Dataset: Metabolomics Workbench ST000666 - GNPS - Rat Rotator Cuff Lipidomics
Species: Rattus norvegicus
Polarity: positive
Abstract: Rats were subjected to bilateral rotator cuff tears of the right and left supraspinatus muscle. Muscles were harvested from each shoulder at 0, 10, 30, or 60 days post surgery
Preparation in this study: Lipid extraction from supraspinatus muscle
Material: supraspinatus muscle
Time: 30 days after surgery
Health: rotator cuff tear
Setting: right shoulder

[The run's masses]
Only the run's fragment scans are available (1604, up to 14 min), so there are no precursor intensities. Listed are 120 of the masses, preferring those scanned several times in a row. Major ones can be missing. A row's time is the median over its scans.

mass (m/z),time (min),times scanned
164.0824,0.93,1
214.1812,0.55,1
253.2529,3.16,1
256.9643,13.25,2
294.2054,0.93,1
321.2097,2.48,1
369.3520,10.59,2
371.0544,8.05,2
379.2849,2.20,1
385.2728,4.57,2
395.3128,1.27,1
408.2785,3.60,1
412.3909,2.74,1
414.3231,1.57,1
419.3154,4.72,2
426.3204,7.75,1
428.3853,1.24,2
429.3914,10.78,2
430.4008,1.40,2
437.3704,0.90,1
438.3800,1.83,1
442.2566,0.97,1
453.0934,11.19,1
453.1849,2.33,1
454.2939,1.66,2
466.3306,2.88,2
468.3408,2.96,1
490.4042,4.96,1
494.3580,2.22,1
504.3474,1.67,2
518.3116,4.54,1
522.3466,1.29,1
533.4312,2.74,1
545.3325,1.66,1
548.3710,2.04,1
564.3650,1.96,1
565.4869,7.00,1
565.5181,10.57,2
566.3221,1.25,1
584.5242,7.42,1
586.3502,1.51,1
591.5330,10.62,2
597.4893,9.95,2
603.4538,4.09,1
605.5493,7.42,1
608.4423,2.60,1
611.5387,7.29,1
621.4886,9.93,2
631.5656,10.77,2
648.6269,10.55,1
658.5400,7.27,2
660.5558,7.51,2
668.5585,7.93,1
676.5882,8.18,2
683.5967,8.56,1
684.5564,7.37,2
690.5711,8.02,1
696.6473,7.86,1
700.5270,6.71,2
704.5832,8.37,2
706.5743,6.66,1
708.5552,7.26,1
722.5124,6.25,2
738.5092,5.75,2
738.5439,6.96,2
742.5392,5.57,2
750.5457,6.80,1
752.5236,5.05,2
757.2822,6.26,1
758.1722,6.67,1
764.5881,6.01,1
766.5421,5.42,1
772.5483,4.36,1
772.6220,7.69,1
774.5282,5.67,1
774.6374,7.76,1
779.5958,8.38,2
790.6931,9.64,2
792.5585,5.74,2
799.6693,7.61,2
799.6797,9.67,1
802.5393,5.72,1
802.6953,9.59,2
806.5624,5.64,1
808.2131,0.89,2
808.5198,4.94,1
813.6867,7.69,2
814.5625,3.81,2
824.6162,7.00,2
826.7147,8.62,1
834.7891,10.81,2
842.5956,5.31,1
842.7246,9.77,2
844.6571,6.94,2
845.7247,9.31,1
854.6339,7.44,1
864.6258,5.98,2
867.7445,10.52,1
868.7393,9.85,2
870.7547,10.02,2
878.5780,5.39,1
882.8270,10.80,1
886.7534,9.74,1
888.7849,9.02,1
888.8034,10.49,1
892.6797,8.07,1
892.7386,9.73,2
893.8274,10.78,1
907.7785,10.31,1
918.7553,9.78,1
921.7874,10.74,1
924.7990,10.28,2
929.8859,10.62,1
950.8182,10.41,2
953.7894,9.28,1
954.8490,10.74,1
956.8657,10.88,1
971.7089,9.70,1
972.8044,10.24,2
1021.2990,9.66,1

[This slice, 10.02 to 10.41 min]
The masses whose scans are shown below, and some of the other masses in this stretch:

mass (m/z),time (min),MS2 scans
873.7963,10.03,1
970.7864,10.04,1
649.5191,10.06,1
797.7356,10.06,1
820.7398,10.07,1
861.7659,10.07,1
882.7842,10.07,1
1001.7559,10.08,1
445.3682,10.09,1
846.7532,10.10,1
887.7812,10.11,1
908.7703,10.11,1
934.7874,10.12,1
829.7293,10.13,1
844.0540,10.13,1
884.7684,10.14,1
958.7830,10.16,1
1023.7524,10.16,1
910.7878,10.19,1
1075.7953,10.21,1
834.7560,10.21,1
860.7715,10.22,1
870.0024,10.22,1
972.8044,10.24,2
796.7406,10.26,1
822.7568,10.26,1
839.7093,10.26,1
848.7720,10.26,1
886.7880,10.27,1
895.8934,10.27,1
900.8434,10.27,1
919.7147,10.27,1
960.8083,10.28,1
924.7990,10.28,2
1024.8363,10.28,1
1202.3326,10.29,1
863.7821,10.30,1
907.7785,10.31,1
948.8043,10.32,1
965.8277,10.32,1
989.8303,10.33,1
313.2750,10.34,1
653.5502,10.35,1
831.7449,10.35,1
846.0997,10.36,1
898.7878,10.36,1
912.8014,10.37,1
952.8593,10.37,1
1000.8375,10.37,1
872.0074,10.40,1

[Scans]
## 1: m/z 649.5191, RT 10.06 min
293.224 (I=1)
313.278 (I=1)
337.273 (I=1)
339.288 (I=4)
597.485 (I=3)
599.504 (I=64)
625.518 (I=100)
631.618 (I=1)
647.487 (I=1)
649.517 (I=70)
Likely inorganic or metal-containing ion. (p = 0.80)

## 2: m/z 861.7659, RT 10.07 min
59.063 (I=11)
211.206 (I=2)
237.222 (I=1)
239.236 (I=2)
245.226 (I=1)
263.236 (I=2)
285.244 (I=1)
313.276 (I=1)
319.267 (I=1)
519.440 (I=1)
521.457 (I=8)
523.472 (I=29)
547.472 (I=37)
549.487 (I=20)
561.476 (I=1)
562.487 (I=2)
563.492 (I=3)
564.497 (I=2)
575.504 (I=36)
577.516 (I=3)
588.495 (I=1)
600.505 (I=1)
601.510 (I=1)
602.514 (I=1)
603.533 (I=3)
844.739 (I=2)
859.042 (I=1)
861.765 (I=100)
Tentative composition C53H101N2O6+. This ion alone may not settle the call. (p = 0.83).
Peak assignments: 211.206 C14H27O+ | 239.236 C16H31O+ | 263.236 C18H31O+ | 521.457 C33H61O4+ | 523.472 C33H63O4+ | 547.472 C35H63O4+ | 549.487 C35H65O4+ | 564.497 C35H66NO4+ | 575.504 C37H67O4+ | 844.739 C53H98NO6+ (NH3 lost) | 861.765 C53H101N2O6+ precursor

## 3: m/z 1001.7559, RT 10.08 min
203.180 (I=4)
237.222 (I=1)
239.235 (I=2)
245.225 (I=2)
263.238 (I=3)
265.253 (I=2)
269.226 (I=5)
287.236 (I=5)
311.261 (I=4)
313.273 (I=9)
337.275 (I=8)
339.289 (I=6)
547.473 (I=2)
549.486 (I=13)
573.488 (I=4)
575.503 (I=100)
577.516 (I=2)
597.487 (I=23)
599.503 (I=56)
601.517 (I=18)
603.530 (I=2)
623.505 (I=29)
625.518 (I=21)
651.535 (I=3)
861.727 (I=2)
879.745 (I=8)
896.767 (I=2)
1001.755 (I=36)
Tentative composition C65H102NaO6+.
Peak assignments: 203.180 C15H23+ | 269.226 C20H29+ | 287.236 C20H31O+ | 313.273 C19H37O3+ | 337.275 C21H37O3+ | 339.289 C21H39O3+ | 623.505 C41H67O4+ | 1001.755 C65H102NaO6+ precursor

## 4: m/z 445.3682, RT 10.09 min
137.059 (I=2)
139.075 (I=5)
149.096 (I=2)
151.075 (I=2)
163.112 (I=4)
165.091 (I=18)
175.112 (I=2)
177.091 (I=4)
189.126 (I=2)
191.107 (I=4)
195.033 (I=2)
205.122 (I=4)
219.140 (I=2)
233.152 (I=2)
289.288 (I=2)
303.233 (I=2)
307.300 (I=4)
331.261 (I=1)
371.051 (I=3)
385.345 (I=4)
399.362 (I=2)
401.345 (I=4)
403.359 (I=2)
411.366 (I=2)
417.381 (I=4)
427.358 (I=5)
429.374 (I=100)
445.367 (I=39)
Ion formula C29H49O3+; adduct and structure open. A better scan would help confirm this.

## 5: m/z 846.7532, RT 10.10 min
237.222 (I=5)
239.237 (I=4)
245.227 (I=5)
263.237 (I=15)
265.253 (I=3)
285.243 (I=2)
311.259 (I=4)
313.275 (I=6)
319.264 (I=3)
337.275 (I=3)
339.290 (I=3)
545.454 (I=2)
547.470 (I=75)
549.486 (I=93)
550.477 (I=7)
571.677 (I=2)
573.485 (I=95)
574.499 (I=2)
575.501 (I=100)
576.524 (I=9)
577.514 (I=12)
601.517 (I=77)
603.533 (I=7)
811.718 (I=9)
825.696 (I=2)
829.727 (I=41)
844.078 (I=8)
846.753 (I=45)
Level 3: TG 50:3 | C53H96O6 | [M+NH4]+. Sum composition; the individual chains are not resolved.
Peak assignments: 237.222 C16H29O+ | 245.227 C18H29+ | 263.237 C18H31O+ | 311.259 C19H35O3+ | 313.275 C19H37O3+ | 547.470 C35H63O4+ | 549.486 C35H65O4+ | 573.485 C37H65O4+ | 575.501 C37H67O4+ | 601.517 C39H69O4+ | 603.533 C39H71O4+ | 811.718 C53H95O5+ (H2O + NH3 lost) | 829.727 C53H97O6+ (NH3 lost) | 846.753 C53H100NO6+ precursor

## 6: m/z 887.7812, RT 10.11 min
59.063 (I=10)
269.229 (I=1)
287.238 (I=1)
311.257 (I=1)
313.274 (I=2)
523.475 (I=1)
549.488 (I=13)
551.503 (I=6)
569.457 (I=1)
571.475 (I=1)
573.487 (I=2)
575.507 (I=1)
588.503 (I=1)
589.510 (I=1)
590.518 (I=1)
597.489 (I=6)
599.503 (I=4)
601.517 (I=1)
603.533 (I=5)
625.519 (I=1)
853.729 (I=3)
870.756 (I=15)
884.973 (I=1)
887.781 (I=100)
Tentative composition C55H103N2O6+. (p = 0.67).
Peak assignments: 311.257 C19H35O3+ | 313.274 C19H37O3+ | 549.488 C35H65O4+ | 551.503 C35H67O4+ | 571.475 C37H63O4+ | 599.503 C39H67O4+ | 870.756 C55H100NO6+ (NH3 lost) | 887.781 C55H103N2O6+ precursor

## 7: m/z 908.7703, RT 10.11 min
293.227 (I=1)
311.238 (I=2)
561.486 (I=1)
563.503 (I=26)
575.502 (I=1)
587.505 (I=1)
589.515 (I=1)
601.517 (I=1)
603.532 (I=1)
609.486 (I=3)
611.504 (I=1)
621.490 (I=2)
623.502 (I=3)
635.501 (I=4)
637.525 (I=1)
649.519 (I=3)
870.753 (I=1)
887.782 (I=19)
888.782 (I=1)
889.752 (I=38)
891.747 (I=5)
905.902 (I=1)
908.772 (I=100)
Tentative composition C58H102NO6+. (p = 0.87).
Peak assignments: 311.238 C22H31O+ | 563.503 C36H67O4+ | 609.486 C40H65O4+ | 621.490 C41H65O4+ | 623.502 C41H67O4+ | 635.501 C42H67O4+ | 649.519 C43H69O4+ | 889.752 C58H99NO5+• | 891.747 C58H99O6+ (NH3 lost) | 908.772 C58H102NO6+ precursor

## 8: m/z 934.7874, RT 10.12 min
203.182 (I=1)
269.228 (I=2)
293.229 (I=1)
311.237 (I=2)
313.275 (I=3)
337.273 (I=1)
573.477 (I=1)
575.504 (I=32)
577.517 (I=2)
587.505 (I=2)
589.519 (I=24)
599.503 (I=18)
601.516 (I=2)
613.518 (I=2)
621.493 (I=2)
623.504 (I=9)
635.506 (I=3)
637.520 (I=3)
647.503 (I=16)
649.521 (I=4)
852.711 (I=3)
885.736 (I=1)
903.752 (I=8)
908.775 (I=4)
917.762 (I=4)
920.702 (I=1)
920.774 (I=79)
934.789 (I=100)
Ion formula C60H104NO6+; adduct and structure open. (p = 0.96). Class: Glycerolipids. A better scan would help confirm this.
Peak assignments: 313.275 C19H37O3+ | 575.504 C37H67O4+ | 589.519 C38H69O4+ | 599.503 C39H67O4+ | 623.504 C41H67O4+ | 635.506 C42H67O4+ | 637.520 C42H69O4+ | 647.503 C43H67O4+ | 649.521 C43H69O4+ | 852.711 C54H94NO6+ (C6H10 lost) | 908.775 C58H102NO6+ (C2H2 lost) | 917.762 C60H101O6+ (NH3 lost) | 920.774 C59H102NO6+ (CH2 lost) | 934.789 C60H104NO6+ precursor

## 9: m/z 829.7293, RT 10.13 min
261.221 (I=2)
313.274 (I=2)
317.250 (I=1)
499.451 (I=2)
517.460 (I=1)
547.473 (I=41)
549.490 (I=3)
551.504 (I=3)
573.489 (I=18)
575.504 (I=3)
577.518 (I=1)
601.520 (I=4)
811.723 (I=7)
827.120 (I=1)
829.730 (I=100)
Elutes with scan 5, and together they fit one molecule, C53H96O6, as [M+NH4]+ there and [M+H]+ here. So this ion is probably C53H97O6+.
Peak assignments: 261.221 C18H29O+ | 313.274 C19H37O3+ | 499.451 C34H59O2+ | 547.473 C35H63O4+ | 549.490 C35H65O4+ | 551.504 C35H67O4+ | 573.489 C37H65O4+ | 575.504 C37H67O4+ | 601.520 C39H69O4+ | 829.730 C53H97O6+ precursor

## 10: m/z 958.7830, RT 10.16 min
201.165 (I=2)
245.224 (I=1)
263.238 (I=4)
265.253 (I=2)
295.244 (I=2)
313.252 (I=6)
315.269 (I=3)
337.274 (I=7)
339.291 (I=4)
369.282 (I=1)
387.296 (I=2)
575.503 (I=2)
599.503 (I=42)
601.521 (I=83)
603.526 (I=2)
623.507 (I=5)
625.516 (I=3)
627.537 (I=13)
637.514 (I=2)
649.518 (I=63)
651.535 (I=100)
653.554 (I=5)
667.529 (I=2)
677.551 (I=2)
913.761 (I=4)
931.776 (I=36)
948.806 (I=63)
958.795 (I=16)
triacylglycerol; TG 59:10; C62H100O6; [M+NH4]+.
Peak assignments: 313.252 C22H33O+ | 337.274 C21H37O3+ | 599.503 C39H67O4+ | 601.521 C39H69O4+ | 649.518 C43H69O4+ | 651.535 C43H71O4+ | 913.761 C61H101O5+ (CH3NO lost) | 931.776 C61H103O6+ (HCN lost) | 958.795 C62H104NO6+ precursor

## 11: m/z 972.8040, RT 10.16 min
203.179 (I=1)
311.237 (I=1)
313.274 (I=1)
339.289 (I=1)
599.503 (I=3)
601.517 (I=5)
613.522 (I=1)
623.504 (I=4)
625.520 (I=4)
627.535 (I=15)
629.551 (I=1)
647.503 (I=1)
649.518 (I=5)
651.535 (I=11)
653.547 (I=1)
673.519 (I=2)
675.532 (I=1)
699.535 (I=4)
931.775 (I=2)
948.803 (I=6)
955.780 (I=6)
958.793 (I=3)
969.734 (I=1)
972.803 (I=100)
Ion formula C63H106NO6+; adduct and structure open. (p = 0.95). Class: Glycerolipids.
Peak assignments: 311.237 C22H31O+ | 313.274 C19H37O3+ | 339.289 C21H39O3+ | 599.503 C39H67O4+ | 601.517 C39H69O4+ | 623.504 C41H67O4+ | 625.520 C41H69O4+ | 627.535 C41H71O4+ | 647.503 C43H67O4+ | 649.518 C43H69O4+ | 651.535 C43H71O4+ | 653.547 C43H73O4+ | 673.519 C45H69O4+ | 699.535 C47H71O4+ | 931.775 C61H103O6+ (C2H3N lost) | 955.780 C63H103O6+ (NH3 lost) | 972.803 C63H106NO6+ precursor

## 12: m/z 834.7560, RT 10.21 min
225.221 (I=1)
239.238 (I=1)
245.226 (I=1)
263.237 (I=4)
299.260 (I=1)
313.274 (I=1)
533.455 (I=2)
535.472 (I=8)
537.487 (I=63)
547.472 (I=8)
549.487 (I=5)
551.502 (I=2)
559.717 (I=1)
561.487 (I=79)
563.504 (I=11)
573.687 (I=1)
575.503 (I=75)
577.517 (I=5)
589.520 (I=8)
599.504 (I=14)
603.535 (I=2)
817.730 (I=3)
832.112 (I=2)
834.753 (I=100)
[M+NH4]+ of TG 49:2, C52H96O6 (rule-based lipid annotation).
Peak assignments: 263.237 C18H31O+ | 535.472 C34H63O4+ | 537.487 C34H65O4+ | 547.472 C35H63O4+ | 549.487 C35H65O4+ | 561.487 C36H65O4+ | 563.504 C36H67O4+ | 575.503 C37H67O4+ | 577.517 C37H69O4+ | 589.520 C38H69O4+ | 834.753 C52H100NO6+ precursor

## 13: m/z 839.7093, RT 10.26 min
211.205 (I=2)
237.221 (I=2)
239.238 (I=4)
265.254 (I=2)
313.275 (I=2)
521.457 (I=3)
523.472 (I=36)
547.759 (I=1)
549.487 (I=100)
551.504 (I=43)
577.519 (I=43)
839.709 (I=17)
Elutes with scan 12, and together they fit one molecule, C52H96O6, as [M+NH4]+ there and [M+Na]+ here. That would make the ion C52H96NaO6+.
Peak assignments: 239.238 C16H31O+ | 839.709 C52H96NaO6+ precursor

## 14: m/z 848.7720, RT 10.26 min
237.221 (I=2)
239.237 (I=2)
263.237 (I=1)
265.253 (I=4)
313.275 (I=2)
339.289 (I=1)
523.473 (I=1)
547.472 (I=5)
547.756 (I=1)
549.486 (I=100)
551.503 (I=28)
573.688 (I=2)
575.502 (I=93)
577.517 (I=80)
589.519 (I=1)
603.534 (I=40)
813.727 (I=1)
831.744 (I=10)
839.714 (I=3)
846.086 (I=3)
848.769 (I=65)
Lipid: TG 50:2 (C53H98O6, [M+NH4]+). Sum composition; the individual chains are not resolved.
Peak assignments: 547.472 C35H63O4+ | 549.486 C35H65O4+ | 551.503 C35H67O4+ | 575.502 C37H67O4+ | 577.517 C37H69O4+ | 603.534 C39H71O4+ | 831.744 C53H99O6+ (NH3 lost) | 848.769 C53H102NO6+ precursor

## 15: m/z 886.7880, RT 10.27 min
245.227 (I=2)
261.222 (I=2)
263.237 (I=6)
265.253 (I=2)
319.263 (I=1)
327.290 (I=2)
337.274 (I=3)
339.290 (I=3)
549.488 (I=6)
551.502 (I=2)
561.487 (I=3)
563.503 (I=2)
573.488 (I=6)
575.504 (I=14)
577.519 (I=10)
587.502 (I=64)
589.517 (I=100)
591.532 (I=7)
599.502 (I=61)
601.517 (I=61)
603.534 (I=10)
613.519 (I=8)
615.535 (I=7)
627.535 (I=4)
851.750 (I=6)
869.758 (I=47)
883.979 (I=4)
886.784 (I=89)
triacylglycerol; TG 53:4; C56H100O6; [M+NH4]+.
Peak assignments: 263.237 C18H31O+ | 549.488 C35H65O4+ | 573.488 C37H65O4+ | 575.504 C37H67O4+ | 577.519 C37H69O4+ | 587.502 C38H67O4+ | 589.517 C38H69O4+ | 591.532 C38H71O4+ | 599.502 C39H67O4+ | 601.517 C39H69O4+ | 603.534 C39H71O4+ | 613.519 C40H69O4+ | 615.535 C40H71O4+ | 627.535 C41H71O4+ | 851.750 C56H99O5+ (H2O + NH3 lost) | 869.758 C56H101O6+ (NH3 lost) | 886.784 C56H104NO6+ precursor

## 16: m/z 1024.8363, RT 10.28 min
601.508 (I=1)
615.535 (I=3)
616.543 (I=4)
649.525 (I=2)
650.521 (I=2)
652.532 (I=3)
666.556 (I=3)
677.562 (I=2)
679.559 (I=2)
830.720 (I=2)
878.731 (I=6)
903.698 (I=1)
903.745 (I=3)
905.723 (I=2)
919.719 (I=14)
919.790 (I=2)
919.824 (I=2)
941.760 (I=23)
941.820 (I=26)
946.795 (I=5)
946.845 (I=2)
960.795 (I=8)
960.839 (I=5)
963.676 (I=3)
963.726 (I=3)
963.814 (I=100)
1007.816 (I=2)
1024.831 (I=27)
Tentative composition C67H110NO6+. (p = 0.74). Class: Glycerolipids.
Peak assignments: 941.760 C62H101O6+ (C5H9N lost) | 941.820 C63H107NO4+• | 963.814 C66H107O4+ (CH3NO2 lost) | 1024.831 C67H110NO6+ precursor

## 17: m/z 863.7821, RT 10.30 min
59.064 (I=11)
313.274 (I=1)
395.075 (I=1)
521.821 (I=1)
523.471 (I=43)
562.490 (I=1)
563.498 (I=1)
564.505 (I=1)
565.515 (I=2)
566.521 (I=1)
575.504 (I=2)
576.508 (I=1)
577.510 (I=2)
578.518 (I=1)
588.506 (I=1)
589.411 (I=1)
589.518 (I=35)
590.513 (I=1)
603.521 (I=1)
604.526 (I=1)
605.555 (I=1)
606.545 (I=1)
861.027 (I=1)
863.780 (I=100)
Ion formula C53H103N2O6+; adduct and structure open. This ion alone may not settle the call. (p = 0.95).
Peak assignments: 523.471 C33H63O4+ | 575.504 C37H67O4+ | 863.780 C53H103N2O6+ precursor

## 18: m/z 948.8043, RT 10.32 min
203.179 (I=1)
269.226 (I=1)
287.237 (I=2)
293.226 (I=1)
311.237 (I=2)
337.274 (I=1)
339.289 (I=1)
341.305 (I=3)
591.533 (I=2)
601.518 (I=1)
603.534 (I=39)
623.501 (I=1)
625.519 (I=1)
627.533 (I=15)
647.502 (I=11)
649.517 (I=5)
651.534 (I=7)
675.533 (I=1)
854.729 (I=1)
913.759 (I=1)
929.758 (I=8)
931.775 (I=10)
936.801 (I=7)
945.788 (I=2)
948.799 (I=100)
triacylglycerol; TG 58:8; C61H102O6; [M+NH4]+. Only the total of carbons and double bonds is known.
Peak assignments: 311.237 C22H31O+ | 341.305 C21H41O3+ | 591.533 C38H71O4+ | 603.534 C39H71O4+ | 627.533 C41H71O4+ | 647.502 C43H67O4+ | 649.517 C43H69O4+ | 651.534 C43H71O4+ | 931.775 C61H103O6+ (NH3 lost) | 948.799 C61H106NO6+ precursor

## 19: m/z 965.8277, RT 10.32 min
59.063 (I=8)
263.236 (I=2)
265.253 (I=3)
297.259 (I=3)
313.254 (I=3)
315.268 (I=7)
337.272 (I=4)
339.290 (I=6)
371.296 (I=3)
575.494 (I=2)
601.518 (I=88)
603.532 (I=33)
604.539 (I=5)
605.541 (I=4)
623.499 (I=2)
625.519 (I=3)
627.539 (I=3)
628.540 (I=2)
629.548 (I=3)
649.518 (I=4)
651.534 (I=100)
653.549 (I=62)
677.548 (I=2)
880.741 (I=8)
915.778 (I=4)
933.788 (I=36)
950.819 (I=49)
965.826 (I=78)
Ion formula C61H109N2O6+; adduct and structure open. This ion alone may not settle the call. (p = 0.94).
Peak assignments: 315.268 C22H35O+ | 337.272 C21H37O3+ | 339.290 C21H39O3+ | 605.541 C41H69N2O+ | 880.741 C56H98NO6+ (C5H11N lost) | 965.826 C61H109N2O6+ precursor

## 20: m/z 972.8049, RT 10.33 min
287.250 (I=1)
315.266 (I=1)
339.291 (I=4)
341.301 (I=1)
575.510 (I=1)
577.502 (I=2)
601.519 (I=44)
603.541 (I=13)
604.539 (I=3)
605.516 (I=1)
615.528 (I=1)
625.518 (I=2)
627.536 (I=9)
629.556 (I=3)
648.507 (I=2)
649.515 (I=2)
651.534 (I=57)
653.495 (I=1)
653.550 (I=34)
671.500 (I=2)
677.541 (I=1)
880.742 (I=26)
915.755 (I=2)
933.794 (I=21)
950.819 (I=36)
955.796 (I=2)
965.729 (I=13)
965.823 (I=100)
Ion formula C61H107NNaO6+; adduct and structure open. This ion alone may not settle the call. (p = 0.94).
Peak assignments: 627.536 C41H71O4+ | 880.742 C56H98NO6+ (C5H9Na lost) | 933.794 C61H105O6+ (H2NNa lost)

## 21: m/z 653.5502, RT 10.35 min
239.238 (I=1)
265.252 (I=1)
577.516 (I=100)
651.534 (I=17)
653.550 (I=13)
Likely inorganic or metal-containing ion. (p = 0.65)

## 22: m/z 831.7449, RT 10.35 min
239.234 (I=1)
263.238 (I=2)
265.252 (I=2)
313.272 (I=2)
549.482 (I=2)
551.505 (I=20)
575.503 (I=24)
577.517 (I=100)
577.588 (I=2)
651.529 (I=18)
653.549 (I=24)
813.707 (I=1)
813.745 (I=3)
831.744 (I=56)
C53H99O6+; most likely C53H98O6 as [M+H]+. No structure assigned. (p = 1.00). Class: Glycerolipids.
Peak assignments: 551.505 C35H67O4+ | 575.503 C37H67O4+ | 577.517 C37H69O4+ | 831.744 C53H99O6+ precursor

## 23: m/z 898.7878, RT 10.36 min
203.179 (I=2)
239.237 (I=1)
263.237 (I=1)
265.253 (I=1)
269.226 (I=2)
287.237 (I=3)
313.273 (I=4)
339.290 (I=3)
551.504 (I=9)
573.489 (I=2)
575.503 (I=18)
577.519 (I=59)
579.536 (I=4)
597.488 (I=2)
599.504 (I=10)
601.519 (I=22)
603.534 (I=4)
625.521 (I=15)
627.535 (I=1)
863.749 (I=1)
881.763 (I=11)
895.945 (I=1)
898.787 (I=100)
Level 3: TG 54:5 | C57H100O6 | [M+NH4]+. Only the total of carbons and double bonds is known.
Peak assignments: 287.237 C20H31O+ | 313.273 C19H37O3+ | 339.290 C21H39O3+ | 551.504 C35H67O4+ | 575.503 C37H67O4+ | 577.519 C37H69O4+ | 579.536 C37H71O4+ | 597.488 C39H65O4+ | 599.504 C39H67O4+ | 601.519 C39H69O4+ | 603.534 C39H71O4+ | 625.521 C41H69O4+ | 881.763 C57H101O6+ (NH3 lost) | 898.787 C57H104NO6+ precursor

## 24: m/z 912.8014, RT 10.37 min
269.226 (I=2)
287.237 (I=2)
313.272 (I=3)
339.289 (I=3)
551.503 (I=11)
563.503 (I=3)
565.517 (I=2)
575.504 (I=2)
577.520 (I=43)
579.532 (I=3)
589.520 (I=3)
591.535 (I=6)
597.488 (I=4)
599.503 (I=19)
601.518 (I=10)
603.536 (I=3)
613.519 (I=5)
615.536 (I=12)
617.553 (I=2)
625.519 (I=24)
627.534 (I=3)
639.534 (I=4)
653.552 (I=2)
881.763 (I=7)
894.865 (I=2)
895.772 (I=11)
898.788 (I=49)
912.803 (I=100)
Ion formula C58H106NO6+; adduct and structure open. (p = 0.99). Class: Glycerolipids.
Peak assignments: 269.226 C20H29+ | 287.237 C20H31O+ | 339.289 C21H39O3+ | 551.503 C35H67O4+ | 563.503 C36H67O4+ | 565.517 C36H69O4+ | 575.504 C37H67O4+ | 577.520 C37H69O4+ | 579.532 C37H71O4+ | 589.520 C38H69O4+ | 591.535 C38H71O4+ | 597.488 C39H65O4+ | 599.503 C39H67O4+ | 601.518 C39H69O4+ | 603.536 C39H71O4+ | 613.519 C40H69O4+ | 615.536 C40H71O4+ | 617.553 C40H73O4+ | 625.519 C41H69O4+ | 627.534 C41H71O4+ | 639.534 C42H71O4+ | 653.552 C43H73O4+ | 881.763 C57H101O6+ (CH5N lost) | 895.772 C58H103O6+ (NH3 lost) | 898.788 C57H104NO6+ (CH2 lost) | 912.803 C58H106NO6+ precursor

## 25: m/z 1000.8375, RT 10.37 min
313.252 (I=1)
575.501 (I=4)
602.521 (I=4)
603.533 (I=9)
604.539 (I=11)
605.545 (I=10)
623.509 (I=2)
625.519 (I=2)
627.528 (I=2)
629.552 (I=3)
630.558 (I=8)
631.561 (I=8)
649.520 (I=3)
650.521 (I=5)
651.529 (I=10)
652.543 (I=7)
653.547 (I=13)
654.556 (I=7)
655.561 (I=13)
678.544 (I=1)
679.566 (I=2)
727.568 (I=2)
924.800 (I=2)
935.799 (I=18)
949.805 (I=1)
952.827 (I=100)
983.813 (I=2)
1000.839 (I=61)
Tentative composition C65H110NO6+.

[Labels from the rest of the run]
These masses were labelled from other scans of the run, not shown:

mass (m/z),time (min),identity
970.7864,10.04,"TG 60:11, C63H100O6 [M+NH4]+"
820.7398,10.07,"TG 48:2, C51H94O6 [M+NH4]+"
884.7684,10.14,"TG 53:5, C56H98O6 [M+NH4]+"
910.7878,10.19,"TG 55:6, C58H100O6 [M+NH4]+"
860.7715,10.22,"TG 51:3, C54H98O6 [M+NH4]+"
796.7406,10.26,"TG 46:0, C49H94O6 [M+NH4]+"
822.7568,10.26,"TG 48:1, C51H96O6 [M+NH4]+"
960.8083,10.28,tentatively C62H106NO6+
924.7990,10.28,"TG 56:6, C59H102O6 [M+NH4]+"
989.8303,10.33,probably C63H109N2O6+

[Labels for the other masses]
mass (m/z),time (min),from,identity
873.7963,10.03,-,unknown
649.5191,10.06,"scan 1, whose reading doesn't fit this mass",unknown
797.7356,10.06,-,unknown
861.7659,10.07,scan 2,tentatively C53H101N2O6+
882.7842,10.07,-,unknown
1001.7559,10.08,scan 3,tentatively C65H102NaO6+
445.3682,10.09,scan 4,probably C29H49O3+
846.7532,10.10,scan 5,"TG 50:3, C53H96O6 [M+NH4]+"
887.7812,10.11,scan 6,tentatively C55H103N2O6+
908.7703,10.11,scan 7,tentatively C58H102NO6+
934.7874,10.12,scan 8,probably C60H104NO6+
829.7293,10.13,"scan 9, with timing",probably [M+H]+ of the molecule that gives 846.7532 (TG 50:3)
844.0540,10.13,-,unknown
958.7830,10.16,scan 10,"TG 59:10, C62H100O6 [M+NH4]+"
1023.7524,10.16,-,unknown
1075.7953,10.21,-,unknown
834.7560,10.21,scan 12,"TG 49:2, C52H96O6 [M+NH4]+"
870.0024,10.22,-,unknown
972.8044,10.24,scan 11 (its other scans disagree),C63H106NO6+
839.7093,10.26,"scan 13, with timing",probably [M+Na]+ of the molecule that gives 834.7560 (TG 49:2)
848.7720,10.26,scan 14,"TG 50:2, C53H98O6 [M+NH4]+"
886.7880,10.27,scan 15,"TG 53:4, C56H100O6 [M+NH4]+"
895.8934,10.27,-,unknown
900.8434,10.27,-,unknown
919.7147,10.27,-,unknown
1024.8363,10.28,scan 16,tentatively C67H110NO6+
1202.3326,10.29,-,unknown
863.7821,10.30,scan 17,probably C53H103N2O6+
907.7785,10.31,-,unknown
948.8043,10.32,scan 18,"TG 58:8, C61H102O6 [M+NH4]+"
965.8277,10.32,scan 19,probably C61H109N2O6+
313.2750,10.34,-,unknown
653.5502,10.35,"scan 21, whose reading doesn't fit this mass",unknown
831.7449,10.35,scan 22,probably C53H98O6 [M+H]+
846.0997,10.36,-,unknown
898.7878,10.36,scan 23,"TG 54:5, C57H100O6 [M+NH4]+"
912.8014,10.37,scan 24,C58H106NO6+
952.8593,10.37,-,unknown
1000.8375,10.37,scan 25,tentatively C65H110NO6+
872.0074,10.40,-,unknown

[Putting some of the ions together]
- At 10.10 min, 2 masses probably come from one molecule, TG 50:3 (C53H96O6): 846.7532 [M+NH4]+ and 829.7293 [M+H]+.
- At 10.21 min, 2 masses probably come from one molecule, TG 49:2 (C52H96O6): 834.7560 [M+NH4]+ and 839.7093 [M+Na]+.